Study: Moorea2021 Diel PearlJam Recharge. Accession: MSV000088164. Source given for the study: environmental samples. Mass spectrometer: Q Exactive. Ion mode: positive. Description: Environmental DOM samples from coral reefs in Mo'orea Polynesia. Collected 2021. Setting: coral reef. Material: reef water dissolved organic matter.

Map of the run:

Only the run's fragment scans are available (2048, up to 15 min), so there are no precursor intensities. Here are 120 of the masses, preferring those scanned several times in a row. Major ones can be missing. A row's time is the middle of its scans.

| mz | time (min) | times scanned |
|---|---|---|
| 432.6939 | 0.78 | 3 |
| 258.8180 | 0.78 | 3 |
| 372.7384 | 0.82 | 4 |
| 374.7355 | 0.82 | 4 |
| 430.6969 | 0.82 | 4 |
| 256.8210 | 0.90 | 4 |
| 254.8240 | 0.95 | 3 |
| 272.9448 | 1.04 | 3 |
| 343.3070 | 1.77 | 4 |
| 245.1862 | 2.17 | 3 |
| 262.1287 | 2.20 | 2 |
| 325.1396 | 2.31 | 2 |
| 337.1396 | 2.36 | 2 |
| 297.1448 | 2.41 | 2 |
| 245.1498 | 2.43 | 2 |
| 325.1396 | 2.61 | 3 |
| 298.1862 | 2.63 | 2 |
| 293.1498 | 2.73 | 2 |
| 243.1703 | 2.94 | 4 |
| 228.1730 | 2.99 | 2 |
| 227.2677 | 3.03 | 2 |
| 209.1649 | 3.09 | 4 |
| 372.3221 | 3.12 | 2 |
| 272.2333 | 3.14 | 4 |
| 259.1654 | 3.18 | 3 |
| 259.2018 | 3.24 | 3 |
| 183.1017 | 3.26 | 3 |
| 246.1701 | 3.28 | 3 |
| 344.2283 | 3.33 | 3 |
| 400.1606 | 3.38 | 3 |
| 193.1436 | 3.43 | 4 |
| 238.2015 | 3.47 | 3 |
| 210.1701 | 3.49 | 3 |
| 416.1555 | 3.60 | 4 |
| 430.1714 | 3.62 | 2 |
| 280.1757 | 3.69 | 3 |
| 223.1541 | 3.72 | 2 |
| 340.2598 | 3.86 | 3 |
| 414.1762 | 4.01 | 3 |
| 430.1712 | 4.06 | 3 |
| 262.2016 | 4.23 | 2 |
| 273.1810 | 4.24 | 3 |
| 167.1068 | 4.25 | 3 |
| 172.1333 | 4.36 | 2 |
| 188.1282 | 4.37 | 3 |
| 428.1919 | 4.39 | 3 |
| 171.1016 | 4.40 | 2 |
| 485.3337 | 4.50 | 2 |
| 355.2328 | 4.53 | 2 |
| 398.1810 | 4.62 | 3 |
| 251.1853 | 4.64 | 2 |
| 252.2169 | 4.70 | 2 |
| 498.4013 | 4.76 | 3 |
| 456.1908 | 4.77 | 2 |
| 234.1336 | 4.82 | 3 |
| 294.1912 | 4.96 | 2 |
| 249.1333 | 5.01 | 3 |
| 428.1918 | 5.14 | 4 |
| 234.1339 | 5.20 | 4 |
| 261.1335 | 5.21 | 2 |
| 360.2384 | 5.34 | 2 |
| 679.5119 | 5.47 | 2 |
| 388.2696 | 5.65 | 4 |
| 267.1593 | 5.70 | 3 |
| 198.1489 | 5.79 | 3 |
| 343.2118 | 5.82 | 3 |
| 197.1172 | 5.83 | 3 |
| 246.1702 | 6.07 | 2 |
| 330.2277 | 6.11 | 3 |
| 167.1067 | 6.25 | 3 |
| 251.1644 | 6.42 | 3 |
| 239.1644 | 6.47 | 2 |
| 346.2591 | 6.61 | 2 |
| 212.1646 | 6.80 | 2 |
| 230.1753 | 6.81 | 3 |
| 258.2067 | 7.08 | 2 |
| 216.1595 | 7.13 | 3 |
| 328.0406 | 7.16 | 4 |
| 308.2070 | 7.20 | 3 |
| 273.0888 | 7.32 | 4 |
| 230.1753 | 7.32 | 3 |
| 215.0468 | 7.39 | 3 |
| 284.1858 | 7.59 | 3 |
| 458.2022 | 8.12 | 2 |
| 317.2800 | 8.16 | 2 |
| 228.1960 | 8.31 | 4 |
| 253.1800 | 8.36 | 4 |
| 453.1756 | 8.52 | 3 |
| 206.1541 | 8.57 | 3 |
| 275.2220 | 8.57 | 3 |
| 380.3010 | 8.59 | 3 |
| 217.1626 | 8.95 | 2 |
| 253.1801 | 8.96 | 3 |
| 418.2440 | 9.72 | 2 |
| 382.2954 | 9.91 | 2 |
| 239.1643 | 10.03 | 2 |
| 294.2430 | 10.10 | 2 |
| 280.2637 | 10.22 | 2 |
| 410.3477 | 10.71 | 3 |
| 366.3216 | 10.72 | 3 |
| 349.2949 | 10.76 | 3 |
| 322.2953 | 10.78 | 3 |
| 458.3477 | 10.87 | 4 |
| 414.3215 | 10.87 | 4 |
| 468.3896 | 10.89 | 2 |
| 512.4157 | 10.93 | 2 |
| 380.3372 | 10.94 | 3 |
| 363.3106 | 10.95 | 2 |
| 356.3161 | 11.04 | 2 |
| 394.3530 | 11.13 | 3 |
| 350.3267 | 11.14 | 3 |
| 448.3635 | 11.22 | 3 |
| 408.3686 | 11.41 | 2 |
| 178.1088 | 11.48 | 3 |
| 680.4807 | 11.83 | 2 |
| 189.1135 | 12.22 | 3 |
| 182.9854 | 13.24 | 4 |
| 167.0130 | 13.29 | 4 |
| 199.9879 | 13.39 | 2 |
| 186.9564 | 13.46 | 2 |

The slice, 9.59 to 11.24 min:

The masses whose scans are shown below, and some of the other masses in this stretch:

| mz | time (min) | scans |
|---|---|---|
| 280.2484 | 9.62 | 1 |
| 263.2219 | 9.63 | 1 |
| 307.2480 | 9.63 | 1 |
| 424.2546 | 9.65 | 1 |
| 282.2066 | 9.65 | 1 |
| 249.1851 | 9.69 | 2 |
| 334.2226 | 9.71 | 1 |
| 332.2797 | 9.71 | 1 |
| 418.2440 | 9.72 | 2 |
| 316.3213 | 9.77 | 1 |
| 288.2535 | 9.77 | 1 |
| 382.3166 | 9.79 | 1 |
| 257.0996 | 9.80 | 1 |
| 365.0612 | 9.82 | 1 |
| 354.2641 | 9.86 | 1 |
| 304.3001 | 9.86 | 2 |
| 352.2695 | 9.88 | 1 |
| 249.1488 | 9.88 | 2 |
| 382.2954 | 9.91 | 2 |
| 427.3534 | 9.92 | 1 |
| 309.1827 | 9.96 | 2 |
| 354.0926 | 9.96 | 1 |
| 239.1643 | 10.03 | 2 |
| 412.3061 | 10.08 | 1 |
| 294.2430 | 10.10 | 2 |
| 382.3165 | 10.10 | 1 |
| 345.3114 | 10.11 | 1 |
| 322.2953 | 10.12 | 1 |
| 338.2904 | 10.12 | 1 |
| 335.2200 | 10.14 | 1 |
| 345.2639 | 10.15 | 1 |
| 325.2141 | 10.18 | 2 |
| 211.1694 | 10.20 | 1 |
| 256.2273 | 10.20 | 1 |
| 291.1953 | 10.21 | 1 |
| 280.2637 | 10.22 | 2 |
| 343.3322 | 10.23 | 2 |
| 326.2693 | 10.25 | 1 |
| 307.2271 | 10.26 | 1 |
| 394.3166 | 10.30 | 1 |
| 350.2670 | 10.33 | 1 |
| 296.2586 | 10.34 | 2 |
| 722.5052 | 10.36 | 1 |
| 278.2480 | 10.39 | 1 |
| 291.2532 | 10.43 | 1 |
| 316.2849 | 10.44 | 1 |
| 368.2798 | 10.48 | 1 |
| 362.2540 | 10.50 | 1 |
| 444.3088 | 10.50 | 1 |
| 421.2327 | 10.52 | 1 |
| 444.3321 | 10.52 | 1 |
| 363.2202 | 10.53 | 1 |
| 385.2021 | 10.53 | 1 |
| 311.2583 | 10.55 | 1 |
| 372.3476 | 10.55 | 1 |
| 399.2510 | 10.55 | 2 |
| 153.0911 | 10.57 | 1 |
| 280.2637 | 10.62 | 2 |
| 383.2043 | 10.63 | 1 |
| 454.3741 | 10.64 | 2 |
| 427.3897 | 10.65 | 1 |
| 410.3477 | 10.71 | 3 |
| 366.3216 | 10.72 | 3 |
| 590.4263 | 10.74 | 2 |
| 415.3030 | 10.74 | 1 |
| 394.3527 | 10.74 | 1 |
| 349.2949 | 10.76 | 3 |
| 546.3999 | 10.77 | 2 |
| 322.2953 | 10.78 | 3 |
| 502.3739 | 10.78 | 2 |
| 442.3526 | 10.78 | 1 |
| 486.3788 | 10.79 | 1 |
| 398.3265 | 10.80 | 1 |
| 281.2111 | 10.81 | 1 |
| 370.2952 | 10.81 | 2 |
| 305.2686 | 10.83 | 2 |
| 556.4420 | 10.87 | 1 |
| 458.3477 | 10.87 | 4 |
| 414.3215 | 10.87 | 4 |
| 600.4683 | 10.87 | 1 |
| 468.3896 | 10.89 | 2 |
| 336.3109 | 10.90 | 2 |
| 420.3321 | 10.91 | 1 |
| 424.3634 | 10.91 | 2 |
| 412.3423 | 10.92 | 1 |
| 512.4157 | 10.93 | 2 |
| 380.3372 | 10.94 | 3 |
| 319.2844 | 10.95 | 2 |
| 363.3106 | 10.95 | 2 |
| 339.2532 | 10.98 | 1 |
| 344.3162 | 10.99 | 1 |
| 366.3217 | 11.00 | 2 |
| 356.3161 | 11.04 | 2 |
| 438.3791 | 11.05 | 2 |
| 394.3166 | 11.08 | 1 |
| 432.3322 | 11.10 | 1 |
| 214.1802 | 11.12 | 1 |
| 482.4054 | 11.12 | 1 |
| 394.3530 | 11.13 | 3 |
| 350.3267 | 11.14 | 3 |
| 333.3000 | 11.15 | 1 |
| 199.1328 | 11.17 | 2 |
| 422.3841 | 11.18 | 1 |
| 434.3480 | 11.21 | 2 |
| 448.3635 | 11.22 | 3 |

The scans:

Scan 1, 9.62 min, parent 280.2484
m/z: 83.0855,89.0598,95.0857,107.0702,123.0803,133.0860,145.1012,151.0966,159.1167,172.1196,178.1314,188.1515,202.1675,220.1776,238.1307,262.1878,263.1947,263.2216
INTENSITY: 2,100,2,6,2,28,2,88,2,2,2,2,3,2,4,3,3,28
Likely formula C14H30O4 ([M+NH4]+, ion C14H34NO4+). Estimated probability 0.97. Class: Organooxygen compounds.
Peaks: m/z 107.0702 C4H11O3+ loss of C10H23NO; m/z 151.0966 C6H15O4+ loss of C8H19N; m/z 263.2216 C14H31O4+ loss of NH3
Structure candidates for C14H30O4 [M+NH4]+, most likely first: 2-[2-(2-octoxyethoxy)ethoxy]ethanol, CCCCCCCCOCCOCCOCCO 0.43; other 0.57

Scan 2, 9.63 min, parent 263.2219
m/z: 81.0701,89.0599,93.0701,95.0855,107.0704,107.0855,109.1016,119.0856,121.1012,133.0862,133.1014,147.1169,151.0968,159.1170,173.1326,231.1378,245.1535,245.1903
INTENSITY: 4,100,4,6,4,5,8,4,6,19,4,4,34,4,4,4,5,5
Comes out with scan 1, and together they fit one molecule, C14H30O4, as [M+NH4]+ there and [M+H]+ here. Tentatively 2-[2-(2-octoxyethoxy)ethoxy]ethanol, CCCCCCCCOCCOCCOCCO or a related isomer (C14H30O4, [M+H]+). Estimated probability 0.50. Class: Organooxygen compounds.
Peaks: m/z 81.0701 C6H9+; m/z 95.0855 C7H11+; m/z 107.0704 C4H11O3+ loss of C10H20O; m/z 107.0855 C8H11+; m/z 109.1016 C8H13+; m/z 119.0856 C9H11+; m/z 121.1012 C9H13+; m/z 133.1014 C10H13+; m/z 151.0968 C6H15O4+ loss of C8H16
Structure candidates for C14H30O4 [M+H]+, most likely first: 2-[2-(2-octoxyethoxy)ethoxy]ethanol, CCCCCCCCOCCOCCOCCO 0.14; other 0.86

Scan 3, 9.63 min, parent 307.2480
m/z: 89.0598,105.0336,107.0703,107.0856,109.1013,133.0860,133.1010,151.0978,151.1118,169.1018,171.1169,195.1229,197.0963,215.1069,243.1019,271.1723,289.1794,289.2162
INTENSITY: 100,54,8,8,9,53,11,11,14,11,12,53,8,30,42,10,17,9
Likely formula C16H34O5 ([M+H]+, ion C16H35O5+). Estimated probability 0.99. Class: Organooxygen compounds.
Peaks: m/z 89.0598 C4H9O2+; m/z 107.0703 C4H11O3+; m/z 107.0856 C8H11+; m/z 109.1013 C8H13+; m/z 133.0860 C6H13O3+ loss of C10H22O2; m/z 133.1010 C10H13+; m/z 151.1118 C10H15O+; m/z 195.1229 C8H19O5+ loss of C8H16
Structure candidates for C16H34O5 [M+H]+, most likely first: CCCCCCCCOCCOCCOCCOCCO 0.21; other 0.79

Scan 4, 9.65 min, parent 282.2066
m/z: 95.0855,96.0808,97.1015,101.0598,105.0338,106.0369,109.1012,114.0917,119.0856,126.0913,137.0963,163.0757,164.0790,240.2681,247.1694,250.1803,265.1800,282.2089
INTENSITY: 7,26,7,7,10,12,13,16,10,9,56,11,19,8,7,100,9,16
Ion formula C16H28NO3+; adduct and structure open. Estimated probability 0.99.
Peaks: m/z 95.0855 C7H11+ loss of C9H17NO3; m/z 96.0808 C6H10N+ loss of C10H18O3; m/z 97.1015 C7H13+ loss of C9H15NO3; m/z 101.0598 C5H9O2+ loss of C11H19NO; m/z 105.0338 C7H5O+; m/z 109.1012 C8H13+ loss of C8H15NO3; m/z 114.0917 C6H12NO+ loss of C10H16O2; m/z 119.0856 C9H11+ loss of C7H17NO3; m/z 126.0913 C7H12NO+ loss of C9H16O2; m/z 137.0963 C9H13O+ loss of C7H15NO2; m/z 247.1694 C16H23O2+ loss of H2O + NH3; m/z 250.1803 C15H24NO2+ loss of CH4O; m/z 265.1800 C16H25O3+ loss of NH3; m/z 282.2089 C16H28NO3+ precursor

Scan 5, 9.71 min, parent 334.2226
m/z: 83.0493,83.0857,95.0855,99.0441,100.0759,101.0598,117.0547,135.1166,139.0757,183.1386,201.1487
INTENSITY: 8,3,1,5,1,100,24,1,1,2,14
Ion formula C16H32NO6+; adduct and structure open. Estimated probability 0.95.
Peaks: m/z 83.0493 C5H7O+; m/z 99.0441 C5H7O2+; m/z 101.0598 C5H9O2+; m/z 117.0547 C5H9O3+; m/z 201.1487 C11H21O3+ loss of C5H11NO3

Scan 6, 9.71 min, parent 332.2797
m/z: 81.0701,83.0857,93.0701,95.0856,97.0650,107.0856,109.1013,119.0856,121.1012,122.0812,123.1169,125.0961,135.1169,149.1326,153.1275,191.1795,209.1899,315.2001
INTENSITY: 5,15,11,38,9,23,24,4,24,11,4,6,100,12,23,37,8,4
Likely formula C18H34O4 ([M+NH4]+, ion C18H38NO4+). Estimated probability 0.89.
Peaks: m/z 81.0701 C6H9+; m/z 83.0857 C6H11+; m/z 93.0701 C7H9+; m/z 95.0856 C7H11+; m/z 97.0650 C6H9O+; m/z 107.0856 C8H11+; m/z 109.1013 C8H13+; m/z 119.0856 C9H11+; m/z 121.1012 C9H13+; m/z 125.0961 C8H13O+; m/z 135.1169 C10H15+; m/z 149.1326 C11H17+; m/z 153.1275 C10H17O+
Structure candidates for C18H34O4 [M+NH4]+, most likely first: CC(C)CC(C)(C#CC(C)(CC(C)C)OCCO)OCCO 0.29; other 0.71

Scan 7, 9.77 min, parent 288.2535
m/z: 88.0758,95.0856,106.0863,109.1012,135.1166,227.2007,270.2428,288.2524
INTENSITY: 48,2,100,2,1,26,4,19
Lauryl diethanolamide, CCCCCCCCCCCC(=O)N(CCO)CCO or a close isomer (C16H33NO3, [M+H]+). Estimated probability 0.99.
Peaks: m/z 88.0758 C4H10NO+; m/z 106.0863 C4H12NO2+ loss of C12H22O; m/z 227.2007 C14H27O2+ loss of C2H7NO; m/z 288.2524 C16H34NO3+ precursor

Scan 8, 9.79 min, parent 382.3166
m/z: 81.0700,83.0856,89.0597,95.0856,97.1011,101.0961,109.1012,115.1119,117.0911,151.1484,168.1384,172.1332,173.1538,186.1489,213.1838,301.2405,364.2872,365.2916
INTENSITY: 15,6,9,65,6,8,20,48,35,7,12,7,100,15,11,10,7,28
Likely formula C19H40O6 ([M+NH4]+, ion C19H44NO6+). Estimated probability 0.94. Class: Organooxygen compounds.
Peaks: m/z 81.0700 C6H9+; m/z 83.0856 C6H11+; m/z 89.0597 C4H9O2+; m/z 95.0856 C7H11+; m/z 97.1011 C7H13+; m/z 101.0961 C6H13O+; m/z 109.1012 C8H13+; m/z 115.1119 C7H15O+; m/z 117.0911 C6H13O2+; m/z 151.1484 C11H19+; m/z 168.1384 C10H18NO+; m/z 172.1332 C9H18NO2+; m/z 173.1538 C10H21O2+; m/z 186.1489 C10H20NO2+; m/z 365.2916 C19H41O6+ loss of NH3
Structure candidates for C19H40O6 [M+NH4]+, most likely first: 5,8,11,14-tetramethyl-4,7,10,13,16-pentaoxaicosan-2-ol, CCCCOCC(C)OCC(C)OCC(C)OCC(C)OCC(C)O 0.07; CCCCOC(C)COC(C)COC(C)COC(C)COC(C)CO 0.04; other 0.89

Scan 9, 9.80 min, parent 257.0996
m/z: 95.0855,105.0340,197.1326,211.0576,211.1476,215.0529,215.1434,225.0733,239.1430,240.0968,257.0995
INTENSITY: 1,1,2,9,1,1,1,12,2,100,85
Likely formula C16H16OS ([M+H]+, ion C16H17OS+). Estimated probability 0.90.
Peaks: m/z 211.0576 C14H11S+ loss of C2H6O; m/z 225.0733 C15H13S+ loss of CH4O; m/z 240.0968 C16H16S+•; m/z 257.0995 C16H17OS+ precursor
Structure candidates for C16H16OS [M+H]+, most likely first: 3-ethyl-8-methyl-6H-benzo[c]thiochromene 5-oxide, CCc1ccc2c(c1)S(=O)Cc1cc(C)ccc1-2 0.04; 2,9,9-trimethylthioxanthene 10-oxide, Cc1ccc2c(c1)C(C)(C)c1ccccc1S2=O 0.03; CCc1ccc2c(c1)S(=O)c1cc(CC)ccc1-2 (in silico) 0.03; other 0.90

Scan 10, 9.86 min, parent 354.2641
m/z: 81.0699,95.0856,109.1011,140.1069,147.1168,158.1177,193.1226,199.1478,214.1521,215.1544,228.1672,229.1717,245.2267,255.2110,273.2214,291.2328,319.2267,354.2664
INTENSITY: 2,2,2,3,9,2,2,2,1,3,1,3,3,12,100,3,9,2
Likely formula C20H32O4 ([M+NH4]+, ion C20H36NO4+). Estimated probability 0.97. Class: Prenol lipids.
Peaks: m/z 147.1168 C11H15+; m/z 255.2110 C19H27+; m/z 273.2214 C19H29O+; m/z 319.2267 C20H31O3+ loss of H2O + NH3; m/z 354.2664 C20H36NO4+ precursor

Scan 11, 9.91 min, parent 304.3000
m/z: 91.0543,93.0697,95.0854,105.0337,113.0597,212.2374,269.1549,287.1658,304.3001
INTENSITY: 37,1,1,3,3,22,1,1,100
Benzododecinium, CCCCCCCCCCCC[N+](C)(C)Cc1ccccc1 or a close isomer (C21H38N, [M]+). Estimated probability 0.97. Class: Benzene and substituted derivatives.
Peaks: m/z 91.0543 C7H7+; m/z 212.2374 C14H30N+ loss of C7H8; m/z 304.3001 C21H38N+ precursor

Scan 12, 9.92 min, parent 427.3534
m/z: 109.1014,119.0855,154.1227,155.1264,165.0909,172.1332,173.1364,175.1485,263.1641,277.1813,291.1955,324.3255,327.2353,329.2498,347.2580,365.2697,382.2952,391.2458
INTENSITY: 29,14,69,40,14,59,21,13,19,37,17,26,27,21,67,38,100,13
Losses from the precursor: C2H7N to 382.2952. By mass alone: 172.1332 C9H18NO2+, 154.1227 C9H16NO+, 119.0855 C9H11+, 109.1014 C8H13+. Candidate ion formulas, none certain: C24H47N2O4+ 0.12. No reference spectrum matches.

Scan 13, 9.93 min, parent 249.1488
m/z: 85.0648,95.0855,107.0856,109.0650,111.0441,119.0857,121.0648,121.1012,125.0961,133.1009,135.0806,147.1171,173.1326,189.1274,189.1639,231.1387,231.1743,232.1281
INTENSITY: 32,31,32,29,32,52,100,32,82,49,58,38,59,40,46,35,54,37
Ion formula C15H21O3+; adduct and structure open. Estimated probability 1.00.
Peaks: m/z 85.0648 C5H9O+ loss of C10H12O2; m/z 95.0855 C7H11+ loss of C8H10O3; m/z 107.0856 C8H11+ loss of C7H10O3; m/z 109.0650 C7H9O+ loss of C8H12O2; m/z 111.0441 C6H7O2+ loss of C9H14O; m/z 119.0857 C9H11+ loss of C6H10O3; m/z 121.0648 C8H9O+ loss of C7H12O2; m/z 121.1012 C9H13+ loss of C6H8O3; m/z 125.0961 C8H13O+ loss of C7H8O2; m/z 133.1009 C10H13+ loss of C5H8O3; m/z 135.0806 C9H11O+ loss of C6H10O2; m/z 147.1171 C11H15+ loss of C4H6O3; m/z 173.1326 C13H17+ loss of C2H4O3; m/z 189.1274 C13H17O+ loss of C2H4O2; m/z 231.1387 C15H19O2+ loss of H2O

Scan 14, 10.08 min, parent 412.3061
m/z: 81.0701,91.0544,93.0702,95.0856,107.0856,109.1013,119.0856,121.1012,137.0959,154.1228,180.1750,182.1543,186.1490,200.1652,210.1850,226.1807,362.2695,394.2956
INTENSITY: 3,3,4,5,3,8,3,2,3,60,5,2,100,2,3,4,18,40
Likely formula C23H41NO5 ([M+H]+, ion C23H42NO5+). Estimated probability 0.95.
Peaks: m/z 93.0702 C7H9+; m/z 95.0856 C7H11+; m/z 109.1013 C8H13+; m/z 154.1228 C9H16NO+; m/z 180.1750 C12H22N+; m/z 186.1490 C10H20NO2+; m/z 362.2695 C22H36NO3+; m/z 394.2956 C23H40NO4+ loss of H2O

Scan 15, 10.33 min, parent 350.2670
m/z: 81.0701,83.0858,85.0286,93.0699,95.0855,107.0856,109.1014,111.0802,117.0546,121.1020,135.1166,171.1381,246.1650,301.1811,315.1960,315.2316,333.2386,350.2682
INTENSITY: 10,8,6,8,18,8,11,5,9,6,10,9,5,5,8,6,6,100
Ion formula C19H37NNaO3+; adduct and structure open. Another ion of the same compound would help confirm this. Estimated probability 0.93.
Peaks: m/z 81.0701 C6H9+; m/z 83.0858 C6H11+; m/z 85.0286 C4H5O2+; m/z 93.0699 C7H9+; m/z 95.0855 C7H11+; m/z 107.0856 C8H11+; m/z 109.1014 C8H13+; m/z 111.0802 C7H11O+; m/z 117.0546 C5H9O3+; m/z 121.1020 C9H13+; m/z 135.1166 C10H15+; m/z 171.1381 C10H19O2+ loss of C9H18NNaO; m/z 350.2682 C19H37NNaO3+ precursor

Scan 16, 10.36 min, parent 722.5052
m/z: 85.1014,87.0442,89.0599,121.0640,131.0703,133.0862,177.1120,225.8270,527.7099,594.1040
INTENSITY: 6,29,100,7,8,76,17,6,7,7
Likely formula C37H68O12 ([M+NH4]+, ion C37H72NO12+). Estimated probability 0.76.
Peaks: m/z 85.1014 C6H13+; m/z 87.0442 C4H7O2+; m/z 89.0599 C4H9O2+; m/z 121.0640 C8H9O+; m/z 131.0703 C6H11O3+; m/z 133.0862 C6H13O3+; m/z 177.1120 C8H17O4+
Structure candidates for C37H68O12 [M+NH4]+, most likely first: CCCCCCCCCc1ccc(OCCOCCOCCOCCOCCOCCOCCOCCOCCOCCOCCO)cc1 0.50; other 0.50

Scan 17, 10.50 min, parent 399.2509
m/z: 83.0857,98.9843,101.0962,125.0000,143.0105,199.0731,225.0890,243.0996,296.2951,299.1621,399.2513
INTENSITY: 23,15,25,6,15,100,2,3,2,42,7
Level 2: Tri(butoxyethyl)phosphate | C18H39O7P | [M+H]+ | CCCCOCCOP(=O)(OCCOCCCC)OCCOCCCC. Class: Organic acids and derivatives / Organic phosphoric acids and derivatives.
Peaks: m/z 83.0857 C6H11+; m/z 98.9843 H4O4P+; m/z 101.0962 C6H13O+; m/z 125.0000 C2H6O4P+; m/z 143.0105 C2H8O5P+; m/z 199.0731 C6H16O5P+; m/z 225.0890 C8H18O5P+ loss of C10H22O2; m/z 243.0996 C8H20O6P+ loss of C10H20O; m/z 299.1621 C12H28O6P+ loss of C6H12O; m/z 399.2513 C18H40O7P+ precursor

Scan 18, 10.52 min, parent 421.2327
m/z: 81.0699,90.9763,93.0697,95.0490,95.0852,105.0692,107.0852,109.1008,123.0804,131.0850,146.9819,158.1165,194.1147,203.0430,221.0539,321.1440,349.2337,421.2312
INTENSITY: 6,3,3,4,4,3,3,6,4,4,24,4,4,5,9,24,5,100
Elutes with scan 17, and together they fit one molecule, C18H39O7P, as [M+H]+ there and [M+Na]+ here. Tri(butoxyethyl)phosphate, CCCCOCCOP(=O)(OCCOCCCC)OCCOCCCC; C18H39O7P, [M+Na]+. No standard was run. Estimated probability 0.93. Class: Organic phosphoric acids and derivatives.
Peaks: m/z 81.0699 C6H9+; m/z 93.0697 C7H9+; m/z 95.0490 C6H7O+; m/z 95.0852 C7H11+; m/z 105.0692 C8H9+; m/z 107.0852 C8H11+; m/z 109.1008 C8H13+; m/z 123.0804 C8H11O+; m/z 131.0850 C10H11+; m/z 146.9819 C2H5NaO4P+; m/z 321.1440 C12H27NaO6P+ loss of C6H12O; m/z 421.2312 C18H39NaO7P+ precursor
Structure candidates for C18H39O7P [M+Na]+, most likely first: Tri(butoxyethyl)phosphate, CCCCOCCOP(=O)(OCCOCCCC)OCCOCCCC 0.93; other 0.07

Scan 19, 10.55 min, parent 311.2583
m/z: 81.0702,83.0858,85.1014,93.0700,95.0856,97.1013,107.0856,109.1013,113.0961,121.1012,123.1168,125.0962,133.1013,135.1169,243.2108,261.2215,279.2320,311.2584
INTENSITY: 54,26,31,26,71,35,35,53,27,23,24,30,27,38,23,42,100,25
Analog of FA 18:2;O; mass difference +14.0157, +CH2. Likely C19H34O3, observed as [M+H]+. Suggests one more CH2 (methylated form or homolog). The link is tentative.
Peaks: m/z 81.0702 C6H9+; m/z 83.0858 C6H11+; m/z 85.1014 C6H13+; m/z 93.0700 C7H9+; m/z 95.0856 C7H11+; m/z 97.1013 C7H13+; m/z 107.0856 C8H11+; m/z 109.1013 C8H13+; m/z 113.0961 C7H13O+ loss of C12H22O2; m/z 121.1012 C9H13+ loss of C10H22O3; m/z 123.1168 C9H15+ loss of C10H20O3; m/z 125.0962 C8H13O+ loss of C11H22O2; m/z 133.1013 C10H13+; m/z 135.1169 C10H15+ loss of C9H20O3; m/z 243.2108 C18H27+; m/z 261.2215 C18H29O+; m/z 279.2320 C18H31O2+ loss of CH4O; m/z 311.2584 C19H35O3+ precursor

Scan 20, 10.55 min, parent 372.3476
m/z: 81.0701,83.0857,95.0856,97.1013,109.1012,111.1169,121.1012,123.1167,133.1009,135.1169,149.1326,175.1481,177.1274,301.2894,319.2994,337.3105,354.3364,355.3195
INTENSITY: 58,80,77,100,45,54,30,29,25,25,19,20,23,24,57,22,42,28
Ion formula C22H46NO3+; adduct and structure open. Estimated probability 1.00.
Peaks: m/z 81.0701 C6H9+; m/z 83.0857 C6H11+; m/z 95.0856 C7H11+; m/z 97.1013 C7H13+; m/z 109.1012 C8H13+; m/z 111.1169 C8H15+; m/z 121.1012 C9H13+; m/z 123.1167 C9H15+; m/z 133.1009 C10H13+; m/z 135.1169 C10H15+; m/z 149.1326 C11H17+; m/z 175.1481 C13H19+; m/z 177.1274 C12H17O+; m/z 301.2894 C22H37+; m/z 319.2994 C22H39O+ loss of 2 H2O + NH3; m/z 337.3105 C22H41O2+ loss of H2O + NH3; m/z 354.3364 C22H44NO2+ loss of H2O; m/z 355.3195 C22H43O3+ loss of NH3

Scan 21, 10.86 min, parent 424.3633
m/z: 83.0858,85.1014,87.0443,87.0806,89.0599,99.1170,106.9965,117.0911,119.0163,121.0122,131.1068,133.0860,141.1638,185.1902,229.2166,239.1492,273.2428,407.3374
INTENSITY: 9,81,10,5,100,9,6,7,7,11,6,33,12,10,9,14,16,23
Likely Laureth-5, CCCCCCCCCCCCOCCOCCOCCOCCOCCO or a close isomer (C22H46O6, [M+NH4]+). Estimated probability 0.71.
Peaks: m/z 83.0858 C6H11+; m/z 85.1014 C6H13+; m/z 87.0443 C4H7O2+; m/z 87.0806 C5H11O+; m/z 99.1170 C7H15+; m/z 117.0911 C6H13O2+; m/z 131.1068 C7H15O2+; m/z 141.1638 C10H21+; m/z 185.1902 C12H25O+; m/z 229.2166 C14H29O2+; m/z 239.1492 C10H23O6+ loss of C12H27N; m/z 407.3374 C22H47O6+ loss of NH3

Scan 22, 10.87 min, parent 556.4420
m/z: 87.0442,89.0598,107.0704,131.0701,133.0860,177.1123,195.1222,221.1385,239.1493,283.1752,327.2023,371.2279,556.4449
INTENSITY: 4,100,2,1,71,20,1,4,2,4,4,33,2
Likely Octaethylene glycol monododecyl ether, CCCCCCCCCCCCOCCOCCOCCOCCOCCOCCOCCOCCO or a close isomer (C28H58O9, [M+NH4]+). Estimated probability 0.75. Class: Organooxygen compounds.
Peaks: m/z 89.0598 C4H9O2+; m/z 133.0860 C6H13O3+; m/z 177.1123 C8H17O4+; m/z 371.2279 C16H35O9+ loss of C12H27N; m/z 556.4449 C28H62NO9+ precursor

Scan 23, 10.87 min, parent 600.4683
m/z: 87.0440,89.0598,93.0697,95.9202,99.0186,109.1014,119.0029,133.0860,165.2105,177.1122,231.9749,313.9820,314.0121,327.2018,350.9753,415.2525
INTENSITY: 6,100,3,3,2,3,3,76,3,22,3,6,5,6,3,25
Likely Polidocanol, CCCCCCCCCCCCOCCOCCOCCOCCOCCOCCOCCOCCOCCO or a close isomer (C30H62O10, [M+NH4]+). Estimated probability 0.85.
Peaks: m/z 87.0440 C4H7O2+; m/z 89.0598 C4H9O2+; m/z 133.0860 C6H13O3+; m/z 177.1122 C8H17O4+; m/z 327.2018 C14H31O8+; m/z 415.2525 C18H39O10+ loss of C12H27N

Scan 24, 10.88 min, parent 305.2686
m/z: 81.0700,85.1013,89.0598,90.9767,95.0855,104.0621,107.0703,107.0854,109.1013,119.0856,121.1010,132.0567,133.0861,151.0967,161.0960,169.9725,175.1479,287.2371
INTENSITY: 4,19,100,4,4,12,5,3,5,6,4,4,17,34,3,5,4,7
Tentatively 2-[2-(2-undecoxyethoxy)ethoxy]ethanol, CCCCCCCCCCCOCCOCCOCCO or a related isomer (C17H36O4, [M+H]+). Estimated probability 0.68.
Peaks: m/z 81.0700 C6H9+; m/z 85.1013 C6H13+; m/z 107.0703 C4H11O3+ loss of C13H26O; m/z 109.1013 C8H13+; m/z 119.0856 C9H11+; m/z 121.1010 C9H13+; m/z 151.0967 C6H15O4+ loss of C11H22

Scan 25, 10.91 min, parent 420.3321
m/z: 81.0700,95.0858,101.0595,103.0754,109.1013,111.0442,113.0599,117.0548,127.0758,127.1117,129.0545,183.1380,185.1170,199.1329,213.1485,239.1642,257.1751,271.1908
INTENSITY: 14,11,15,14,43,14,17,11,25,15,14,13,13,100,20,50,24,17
Likely formula C22H42O6 ([M+NH4]+, ion C22H46NO6+). Estimated probability 0.74.
Peaks: m/z 81.0700 C6H9+; m/z 95.0858 C7H11+; m/z 101.0595 C5H9O2+; m/z 103.0754 C5H11O2+; m/z 109.1013 C8H13+; m/z 111.0442 C6H7O2+; m/z 113.0599 C6H9O2+; m/z 117.0548 C5H9O3+; m/z 127.0758 C7H11O2+; m/z 127.1117 C8H15O+; m/z 129.0545 C6H9O3+; m/z 183.1380 C11H19O2+; m/z 185.1170 C10H17O3+; m/z 199.1329 C11H19O3+; m/z 213.1485 C12H21O3+

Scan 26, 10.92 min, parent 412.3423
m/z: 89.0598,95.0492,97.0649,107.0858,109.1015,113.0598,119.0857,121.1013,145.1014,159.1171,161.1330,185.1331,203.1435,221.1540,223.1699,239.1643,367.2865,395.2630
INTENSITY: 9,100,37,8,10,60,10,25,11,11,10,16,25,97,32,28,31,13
Likely formula C24H42O4 ([M+NH4]+, ion C24H46NO4+). Estimated probability 0.87.
Peaks: m/z 95.0492 C6H7O+; m/z 97.0649 C6H9O+; m/z 107.0858 C8H11+; m/z 109.1015 C8H13+; m/z 113.0598 C6H9O2+; m/z 119.0857 C9H11+; m/z 121.1013 C9H13+; m/z 145.1014 C11H13+; m/z 159.1171 C12H15+; m/z 161.1330 C12H17+; m/z 185.1331 C14H17+; m/z 203.1435 C14H19O+; m/z 221.1540 C14H21O2+; m/z 223.1699 C14H23O2+ loss of C10H23NO2; m/z 239.1643 C14H23O3+ loss of C10H23NO

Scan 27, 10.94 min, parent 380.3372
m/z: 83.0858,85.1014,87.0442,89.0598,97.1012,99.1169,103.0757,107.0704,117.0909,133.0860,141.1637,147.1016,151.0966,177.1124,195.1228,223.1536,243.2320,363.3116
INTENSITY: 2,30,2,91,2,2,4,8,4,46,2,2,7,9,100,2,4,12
Likely 3,6,9,12-Tetraoxatetracosan-1-ol, CCCCCCCCCCCCOCCOCCOCCOCCO or a close isomer (C20H42O5, [M+NH4]+). Estimated probability 0.82. Class: Organooxygen compounds.
Peaks: m/z 85.1014 C6H13+; m/z 107.0704 C4H11O3+; m/z 151.0966 C6H15O4+; m/z 195.1228 C8H19O5+ loss of C12H27N; m/z 363.3116 C20H43O5+ loss of NH3

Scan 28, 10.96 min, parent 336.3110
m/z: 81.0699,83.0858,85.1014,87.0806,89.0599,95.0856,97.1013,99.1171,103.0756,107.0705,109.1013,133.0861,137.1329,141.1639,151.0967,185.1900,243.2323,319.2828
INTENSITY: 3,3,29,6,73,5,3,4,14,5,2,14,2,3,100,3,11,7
Likely Triethylene Glycol Monododecyl Ether, CCCCCCCCCCCCOCCOCCOCCO or a close isomer (C18H38O4, [M+NH4]+). Estimated probability 0.71.
Peaks: m/z 85.1014 C6H13+; m/z 87.0806 C5H11O+; m/z 95.0856 C7H11+; m/z 103.0756 C5H11O2+; m/z 107.0705 C4H11O3+; m/z 151.0967 C6H15O4+ loss of C12H27N; m/z 243.2323 C15H31O2+

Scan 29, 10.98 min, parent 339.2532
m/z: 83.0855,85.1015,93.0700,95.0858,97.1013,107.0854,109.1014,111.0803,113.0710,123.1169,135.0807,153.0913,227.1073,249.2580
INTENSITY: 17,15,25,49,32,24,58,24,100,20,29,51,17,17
Ion formula C20H35O4+; adduct and structure open. Estimated probability 0.90.
Peaks: m/z 83.0855 C6H11+; m/z 85.1015 C6H13+; m/z 93.0700 C7H9+; m/z 95.0858 C7H11+; m/z 97.1013 C7H13+; m/z 107.0854 C8H11+; m/z 109.1014 C8H13+; m/z 111.0803 C7H11O+; m/z 123.1169 C9H15+; m/z 135.0807 C9H11O+; m/z 153.0913 C9H13O2+ loss of C11H22O2; m/z 249.2580 C18H33+ loss of C2H2O4

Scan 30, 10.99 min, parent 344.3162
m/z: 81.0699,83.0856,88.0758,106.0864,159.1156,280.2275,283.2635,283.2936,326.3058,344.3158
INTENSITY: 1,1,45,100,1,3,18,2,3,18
Likely N,N-bis(2-hydroxyethyl)hexadecanamide, CCCCCCCCCCCCCCCC(=O)N(CCO)CCO or a close isomer (C20H41NO3, [M+H]+). Estimated probability 0.78. Class: Fatty Acyls.
Peaks: m/z 88.0758 C4H10NO+; m/z 106.0864 C4H12NO2+; m/z 283.2635 C18H35O2+ loss of C2H7NO; m/z 344.3158 C20H42NO3+ precursor

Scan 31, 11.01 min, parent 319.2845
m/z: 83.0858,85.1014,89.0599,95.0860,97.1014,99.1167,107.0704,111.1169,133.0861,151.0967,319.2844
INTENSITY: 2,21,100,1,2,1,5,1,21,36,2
Appears at about the same time as scan 28, and the two masses fit one molecule, C18H38O4, as [M+NH4]+ there and [M+H]+ here. C18H38O4, seen as [M+H]+. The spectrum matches Triethylene Glycol Monododecyl Ether, CCCCCCCCCCCCOCCOCCOCCO (MSI level 2). Branching and double-bond position are not determined by this spectrum.
Peaks: m/z 85.1014 C6H13+; m/z 97.1014 C7H13+; m/z 99.1167 C7H15+; m/z 107.0704 C4H11O3+; m/z 111.1169 C8H15+; m/z 151.0967 C6H15O4+ loss of C12H24; m/z 319.2844 C18H39O4+ precursor

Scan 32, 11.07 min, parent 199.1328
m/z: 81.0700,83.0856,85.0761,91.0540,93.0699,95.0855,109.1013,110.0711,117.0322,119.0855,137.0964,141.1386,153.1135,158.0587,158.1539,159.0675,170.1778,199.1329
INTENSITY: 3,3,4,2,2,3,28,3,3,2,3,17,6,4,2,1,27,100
Best ion formula, uncertain: C11H19O3+.

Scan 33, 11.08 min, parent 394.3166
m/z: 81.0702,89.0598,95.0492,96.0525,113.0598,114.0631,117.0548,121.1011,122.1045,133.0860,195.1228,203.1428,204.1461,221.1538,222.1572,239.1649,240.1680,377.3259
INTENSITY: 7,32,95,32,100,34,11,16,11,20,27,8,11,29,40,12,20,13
Likely formula C20H40O6 ([M+NH4]+, ion C20H44NO6+). Estimated probability 0.72.
Peaks: m/z 81.0702 C6H9+; m/z 89.0598 C4H9O2+; m/z 95.0492 C6H7O+; m/z 113.0598 C6H9O2+; m/z 117.0548 C5H9O3+; m/z 121.1011 C9H13+; m/z 133.0860 C6H13O3+; m/z 195.1228 C8H19O5+ loss of C12H25NO; m/z 203.1428 C14H19O+

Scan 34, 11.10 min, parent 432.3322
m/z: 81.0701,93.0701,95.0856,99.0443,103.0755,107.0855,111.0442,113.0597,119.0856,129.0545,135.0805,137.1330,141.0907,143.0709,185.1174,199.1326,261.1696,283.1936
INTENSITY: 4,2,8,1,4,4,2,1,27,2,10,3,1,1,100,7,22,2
Best ion formula, uncertain: C23H46NO6+.
Peaks: m/z 95.0856 C7H11+; m/z 103.0755 C5H11O2+; m/z 107.0855 C8H11+; m/z 119.0856 C9H11+; m/z 135.0805 C9H11O+; m/z 185.1174 C10H17O3+; m/z 199.1326 C11H19O3+; m/z 261.1696 C13H25O5+ loss of C10H21NO

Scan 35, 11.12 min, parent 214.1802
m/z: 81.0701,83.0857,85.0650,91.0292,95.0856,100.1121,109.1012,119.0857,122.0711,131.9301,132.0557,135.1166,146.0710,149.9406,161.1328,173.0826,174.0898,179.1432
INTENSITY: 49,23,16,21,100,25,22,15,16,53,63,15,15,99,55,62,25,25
Best ion formula, uncertain: C12H24NO2+. Estimated probability 0.88.
Peaks: m/z 81.0701 C6H9+ loss of C6H15NO2; m/z 83.0857 C6H11+ loss of C6H13NO2; m/z 85.0650 C5H9O+ loss of C7H15NO; m/z 95.0856 C7H11+ loss of C5H13NO2; m/z 100.1121 C6H14N+ loss of C6H10O2; m/z 109.1012 C8H13+ loss of C4H11NO2; m/z 119.0857 C9H11+; m/z 135.1166 C10H15+; m/z 161.1328 C12H17+ loss of 2 H2O + NH3; m/z 179.1432 C12H19O+ loss of H2O + NH3

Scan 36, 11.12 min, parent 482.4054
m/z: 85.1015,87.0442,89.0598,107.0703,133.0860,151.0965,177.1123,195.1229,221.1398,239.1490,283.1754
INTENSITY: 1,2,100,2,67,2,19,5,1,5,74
Likely formula C25H52O7 ([M+NH4]+, ion C25H56NO7+). Estimated probability 0.89.
Peaks: m/z 195.1229 C8H19O5+; m/z 239.1490 C10H23O6+; m/z 283.1754 C12H27O7+ loss of C13H29N
Structure candidates for C25H52O7 [M+NH4]+, most likely first: CCCCCCCCCCCCCOCCOCCOCCOCCOCCOCCO 0.27; CCCCCCCCCCCC(C)OCCOCCOCCOCCOCCOCCO (in silico) 0.08; other 0.65

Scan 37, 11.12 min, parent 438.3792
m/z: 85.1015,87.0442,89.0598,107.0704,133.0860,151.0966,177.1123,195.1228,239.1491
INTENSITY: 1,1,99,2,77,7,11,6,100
Likely formula C23H48O6 ([M+NH4]+, ion C23H52NO6+). Estimated probability 0.89. Class: Organooxygen compounds.
Peaks: m/z 151.0966 C6H15O4+; m/z 195.1228 C8H19O5+; m/z 239.1491 C10H23O6+ loss of C13H29N
Structure candidates for C23H48O6 [M+NH4]+, most likely first: 2-[2-[2-[2-(2-tridecoxyethoxy)ethoxy]ethoxy]ethoxy]ethanol, CCCCCCCCCCCCCOCCOCCOCCOCCOCCO 0.20; CCCCCCCCCCCC(C)OCCOCCOCCOCCOCCO (in silico) 0.11; other 0.69

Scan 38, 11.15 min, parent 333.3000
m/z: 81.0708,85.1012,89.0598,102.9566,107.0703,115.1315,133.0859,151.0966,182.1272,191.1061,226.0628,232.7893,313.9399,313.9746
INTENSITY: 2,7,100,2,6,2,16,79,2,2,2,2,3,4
Tentatively 2-[2-(2-tridecoxyethoxy)ethoxy]ethanol, CCCCCCCCCCCCCOCCOCCOCCO or a related isomer (C19H40O4, [M+H]+). Estimated probability 0.60.
Peaks: m/z 85.1012 C6H13+; m/z 107.0703 C4H11O3+; m/z 151.0966 C6H15O4+ loss of C13H26

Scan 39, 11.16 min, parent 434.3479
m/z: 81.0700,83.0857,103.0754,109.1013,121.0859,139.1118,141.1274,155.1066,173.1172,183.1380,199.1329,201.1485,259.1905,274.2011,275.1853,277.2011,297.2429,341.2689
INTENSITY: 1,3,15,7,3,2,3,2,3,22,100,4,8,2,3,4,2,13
Best ion formula, uncertain: C23H48NO6+. Estimated probability 0.81.
Peaks: m/z 103.0754 C5H11O2+; m/z 109.1013 C8H13+; m/z 183.1380 C11H19O2+; m/z 199.1329 C11H19O3+; m/z 259.1905 C14H27O4+ loss of C9H21NO2; m/z 341.2689 C20H37O4+

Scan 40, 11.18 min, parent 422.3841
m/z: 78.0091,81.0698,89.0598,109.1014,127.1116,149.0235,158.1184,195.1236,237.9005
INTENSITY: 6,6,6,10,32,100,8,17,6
Best ion formula, uncertain: C23H52NO5+.

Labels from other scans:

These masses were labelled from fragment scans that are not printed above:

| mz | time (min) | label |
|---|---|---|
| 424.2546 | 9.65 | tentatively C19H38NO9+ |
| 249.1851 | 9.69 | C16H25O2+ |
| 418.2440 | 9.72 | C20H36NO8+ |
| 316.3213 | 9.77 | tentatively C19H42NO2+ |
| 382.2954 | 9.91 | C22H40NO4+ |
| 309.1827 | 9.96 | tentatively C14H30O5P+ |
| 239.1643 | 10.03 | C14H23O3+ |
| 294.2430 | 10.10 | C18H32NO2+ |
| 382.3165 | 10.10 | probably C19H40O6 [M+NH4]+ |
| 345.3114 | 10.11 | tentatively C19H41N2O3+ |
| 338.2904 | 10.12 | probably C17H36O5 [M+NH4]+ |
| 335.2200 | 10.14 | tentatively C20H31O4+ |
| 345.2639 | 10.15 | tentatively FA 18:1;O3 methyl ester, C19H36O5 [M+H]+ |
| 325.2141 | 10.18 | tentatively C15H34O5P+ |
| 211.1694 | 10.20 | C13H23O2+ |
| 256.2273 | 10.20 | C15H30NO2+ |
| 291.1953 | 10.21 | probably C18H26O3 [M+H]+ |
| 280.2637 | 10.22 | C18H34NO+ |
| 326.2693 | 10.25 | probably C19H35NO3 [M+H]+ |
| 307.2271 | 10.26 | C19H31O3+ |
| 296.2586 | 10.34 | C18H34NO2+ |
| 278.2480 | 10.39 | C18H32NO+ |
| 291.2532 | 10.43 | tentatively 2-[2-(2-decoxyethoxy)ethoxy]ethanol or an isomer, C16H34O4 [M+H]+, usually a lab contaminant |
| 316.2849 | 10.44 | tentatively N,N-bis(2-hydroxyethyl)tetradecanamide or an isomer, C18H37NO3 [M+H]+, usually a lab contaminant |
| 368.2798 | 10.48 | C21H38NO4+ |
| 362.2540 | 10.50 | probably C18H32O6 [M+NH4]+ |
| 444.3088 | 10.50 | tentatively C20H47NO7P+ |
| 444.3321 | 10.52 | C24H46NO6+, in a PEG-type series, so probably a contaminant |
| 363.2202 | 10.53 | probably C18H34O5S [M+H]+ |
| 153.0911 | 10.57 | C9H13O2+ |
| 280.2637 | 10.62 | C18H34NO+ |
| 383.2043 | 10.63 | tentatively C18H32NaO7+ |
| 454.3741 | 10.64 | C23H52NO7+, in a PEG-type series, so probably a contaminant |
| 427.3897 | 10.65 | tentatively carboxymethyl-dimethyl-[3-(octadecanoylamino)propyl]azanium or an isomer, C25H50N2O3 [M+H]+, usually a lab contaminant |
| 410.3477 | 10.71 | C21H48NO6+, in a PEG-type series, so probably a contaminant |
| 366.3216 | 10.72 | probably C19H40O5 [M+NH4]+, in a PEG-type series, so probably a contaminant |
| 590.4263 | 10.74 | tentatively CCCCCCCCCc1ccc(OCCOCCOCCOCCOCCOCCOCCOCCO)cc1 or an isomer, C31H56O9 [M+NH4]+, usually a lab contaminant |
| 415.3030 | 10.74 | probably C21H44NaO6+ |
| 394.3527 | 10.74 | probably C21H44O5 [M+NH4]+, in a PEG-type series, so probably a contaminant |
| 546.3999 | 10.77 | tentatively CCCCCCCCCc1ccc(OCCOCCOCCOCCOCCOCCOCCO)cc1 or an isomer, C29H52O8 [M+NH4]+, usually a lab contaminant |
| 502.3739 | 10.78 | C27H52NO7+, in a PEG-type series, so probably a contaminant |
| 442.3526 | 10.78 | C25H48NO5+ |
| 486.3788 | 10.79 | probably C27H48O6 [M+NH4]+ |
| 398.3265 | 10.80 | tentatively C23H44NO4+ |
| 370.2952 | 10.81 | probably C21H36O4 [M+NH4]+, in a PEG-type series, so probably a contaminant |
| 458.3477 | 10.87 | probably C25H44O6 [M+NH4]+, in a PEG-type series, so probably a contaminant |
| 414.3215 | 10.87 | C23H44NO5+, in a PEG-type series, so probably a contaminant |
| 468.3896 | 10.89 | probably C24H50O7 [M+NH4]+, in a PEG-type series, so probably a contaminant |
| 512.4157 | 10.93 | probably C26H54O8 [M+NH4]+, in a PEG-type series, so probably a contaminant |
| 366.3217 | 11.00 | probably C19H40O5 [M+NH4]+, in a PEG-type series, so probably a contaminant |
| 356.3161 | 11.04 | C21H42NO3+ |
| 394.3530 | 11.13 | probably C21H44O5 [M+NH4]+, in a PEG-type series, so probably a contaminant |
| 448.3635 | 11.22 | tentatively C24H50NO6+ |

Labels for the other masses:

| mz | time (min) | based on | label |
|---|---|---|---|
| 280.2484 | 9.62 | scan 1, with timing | probably [M+NH4]+ of the molecule that gives 263.2219 (tentatively 2-[2-(2-octoxyethoxy)ethoxy]ethanol or an isomer), usually a lab contaminant |
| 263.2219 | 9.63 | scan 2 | tentatively 2-[2-(2-octoxyethoxy)ethoxy]ethanol or an isomer, C14H30O4 [M+H]+, usually a lab contaminant |
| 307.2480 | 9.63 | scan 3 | probably C16H34O5 [M+H]+ |
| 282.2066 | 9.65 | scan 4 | C16H28NO3+ |
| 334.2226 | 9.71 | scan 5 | C16H32NO6+ |
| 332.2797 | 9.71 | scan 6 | probably C18H34O4 [M+NH4]+ |
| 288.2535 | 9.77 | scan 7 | Lauryl diethanolamide or an isomer, C16H33NO3 [M+H]+, usually a lab contaminant |
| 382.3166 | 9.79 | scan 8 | probably C19H40O6 [M+NH4]+ |
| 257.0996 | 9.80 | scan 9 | probably C16H16OS [M+H]+ |
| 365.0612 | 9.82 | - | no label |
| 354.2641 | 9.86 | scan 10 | probably C20H32O4 [M+NH4]+ |
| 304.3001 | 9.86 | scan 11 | Benzododecinium or an isomer, C21H38N [M]+, usually a lab contaminant |
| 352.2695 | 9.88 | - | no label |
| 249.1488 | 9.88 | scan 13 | C15H21O3+ |
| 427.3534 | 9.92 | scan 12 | no label |
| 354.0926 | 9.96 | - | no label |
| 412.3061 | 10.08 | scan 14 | probably C23H41NO5 [M+H]+ |
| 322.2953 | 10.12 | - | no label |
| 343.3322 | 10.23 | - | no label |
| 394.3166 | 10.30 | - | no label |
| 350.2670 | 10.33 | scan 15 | probably C19H37NNaO3+ |
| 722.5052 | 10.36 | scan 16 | probably C37H68O12 [M+NH4]+, in a PEG-type series, so probably a contaminant |
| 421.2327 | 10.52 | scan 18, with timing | probably [M+Na]+ of the molecule that gives 399.2510 (putatively Tri(butoxyethyl)phosphate), usually a lab contaminant |
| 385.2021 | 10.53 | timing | probably [M+Na]+ of the molecule that gives 363.2202 (C18H34O5S) |
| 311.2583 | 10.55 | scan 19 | probably C19H34O3 [M+H]+ |
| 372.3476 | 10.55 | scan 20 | C22H46NO3+ |
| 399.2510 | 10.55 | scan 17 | putatively Tri(butoxyethyl)phosphate, C18H39O7P [M+H]+, usually a lab contaminant |
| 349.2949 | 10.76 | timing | probably [M+H]+ of the molecule that gives 366.3216 (C19H40O5), in a PEG-type series, so probably a contaminant |
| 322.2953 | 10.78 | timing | probably [M+NH4]+ of the molecule that gives 305.2686 (tentatively 2-[2-(2-undecoxyethoxy)ethoxy]ethanol or an isomer), usually a lab contaminant |
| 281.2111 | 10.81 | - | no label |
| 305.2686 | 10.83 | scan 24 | tentatively 2-[2-(2-undecoxyethoxy)ethoxy]ethanol or an isomer, C17H36O4 [M+H]+, usually a lab contaminant |
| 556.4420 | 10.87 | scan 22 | likely Octaethylene glycol monododecyl ether or an isomer, C28H58O9 [M+NH4]+, usually a lab contaminant |
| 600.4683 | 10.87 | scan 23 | likely Polidocanol or an isomer, C30H62O10 [M+NH4]+, usually a lab contaminant |
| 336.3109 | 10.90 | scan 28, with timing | probably [M+NH4]+ of the molecule that gives 319.2844 (putatively Triethylene Glycol Monododecyl Ether or an isomer), usually a lab contaminant |
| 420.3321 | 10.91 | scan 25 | probably C22H42O6 [M+NH4]+ |
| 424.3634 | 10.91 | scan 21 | likely Laureth-5 or an isomer, C22H46O6 [M+NH4]+, usually a lab contaminant |
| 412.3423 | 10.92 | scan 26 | probably C24H42O4 [M+NH4]+ |
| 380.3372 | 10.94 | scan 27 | likely 3,6,9,12-Tetraoxatetracosan-1-ol or an isomer, C20H42O5 [M+NH4]+, usually a lab contaminant |
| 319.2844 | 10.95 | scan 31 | putatively Triethylene Glycol Monododecyl Ether or an isomer, C18H38O4 [M+H]+, usually a lab contaminant |
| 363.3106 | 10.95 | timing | probably [M+H]+ of the molecule that gives 380.3372 (likely 3,6,9,12-Tetraoxatetracosan-1-ol or an isomer), usually a lab contaminant |
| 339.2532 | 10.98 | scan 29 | C20H35O4+ |
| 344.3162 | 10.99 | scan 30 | likely N,N-bis(2-hydroxyethyl)hexadecanamide or an isomer, C20H41NO3 [M+H]+, usually a lab contaminant |
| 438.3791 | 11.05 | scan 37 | probably C23H48O6 [M+NH4]+, in a PEG-type series, so probably a contaminant |
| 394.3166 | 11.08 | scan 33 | probably C20H40O6 [M+NH4]+ |
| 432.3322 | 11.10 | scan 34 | tentatively C23H46NO6+ |
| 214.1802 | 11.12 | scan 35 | tentatively C12H24NO2+ |
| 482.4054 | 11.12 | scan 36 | probably C25H52O7 [M+NH4]+, in a PEG-type series, so probably a contaminant |
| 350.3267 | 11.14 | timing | probably [M+NH4]+ of the molecule that gives 333.3000 (tentatively 2-[2-(2-tridecoxyethoxy)ethoxy]ethanol or an isomer), usually a lab contaminant |
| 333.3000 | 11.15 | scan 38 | tentatively 2-[2-(2-tridecoxyethoxy)ethoxy]ethanol or an isomer, C19H40O4 [M+H]+, usually a lab contaminant |
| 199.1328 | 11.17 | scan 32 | tentatively C11H19O3+ |
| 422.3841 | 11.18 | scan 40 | tentatively C23H52NO5+ |
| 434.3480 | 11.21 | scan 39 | tentatively C23H48NO6+ |

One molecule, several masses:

- At 9.63 min, 2 masses probably come from one molecule, tentatively 2-[2-(2-octoxyethoxy)ethoxy]ethanol or an isomer (C14H30O4), usually a lab contaminant: 263.2219 [M+H]+ and 280.2484 [M+NH4]+.
- At 10.53 min, 2 masses probably come from one molecule, C18H34O5S: 363.2202 [M+H]+ and 385.2021 [M+Na]+.
- At 10.55 min, 2 masses probably come from one molecule, putatively Tri(butoxyethyl)phosphate (C18H39O7P), usually a lab contaminant: 399.2510 [M+H]+ and 421.2327 [M+Na]+.
- At 10.72 min, 2 masses probably come from one molecule, C19H40O5, in a PEG-type series, so probably a contaminant: 366.3216 [M+NH4]+ and 349.2949 [M+H]+.
- At 10.83 min, 2 masses probably come from one molecule, tentatively 2-[2-(2-undecoxyethoxy)ethoxy]ethanol or an isomer (C17H36O4), usually a lab contaminant: 305.2686 [M+H]+ and 322.2953 [M+NH4]+.
- At 10.94 min, 2 masses probably come from one molecule, likely 3,6,9,12-Tetraoxatetracosan-1-ol or an isomer (C20H42O5), usually a lab contaminant: 380.3372 [M+NH4]+ and 363.3106 [M+H]+.
- At 10.95 min, 2 masses probably come from one molecule, putatively Triethylene Glycol Monododecyl Ether or an isomer (C18H38O4), usually a lab contaminant: 319.2844 [M+H]+ and 336.3109 [M+NH4]+.
- At 11.15 min, 2 masses probably come from one molecule, tentatively 2-[2-(2-tridecoxyethoxy)ethoxy]ethanol or an isomer (C19H40O4), usually a lab contaminant: 333.3000 [M+H]+ and 350.3267 [M+NH4]+.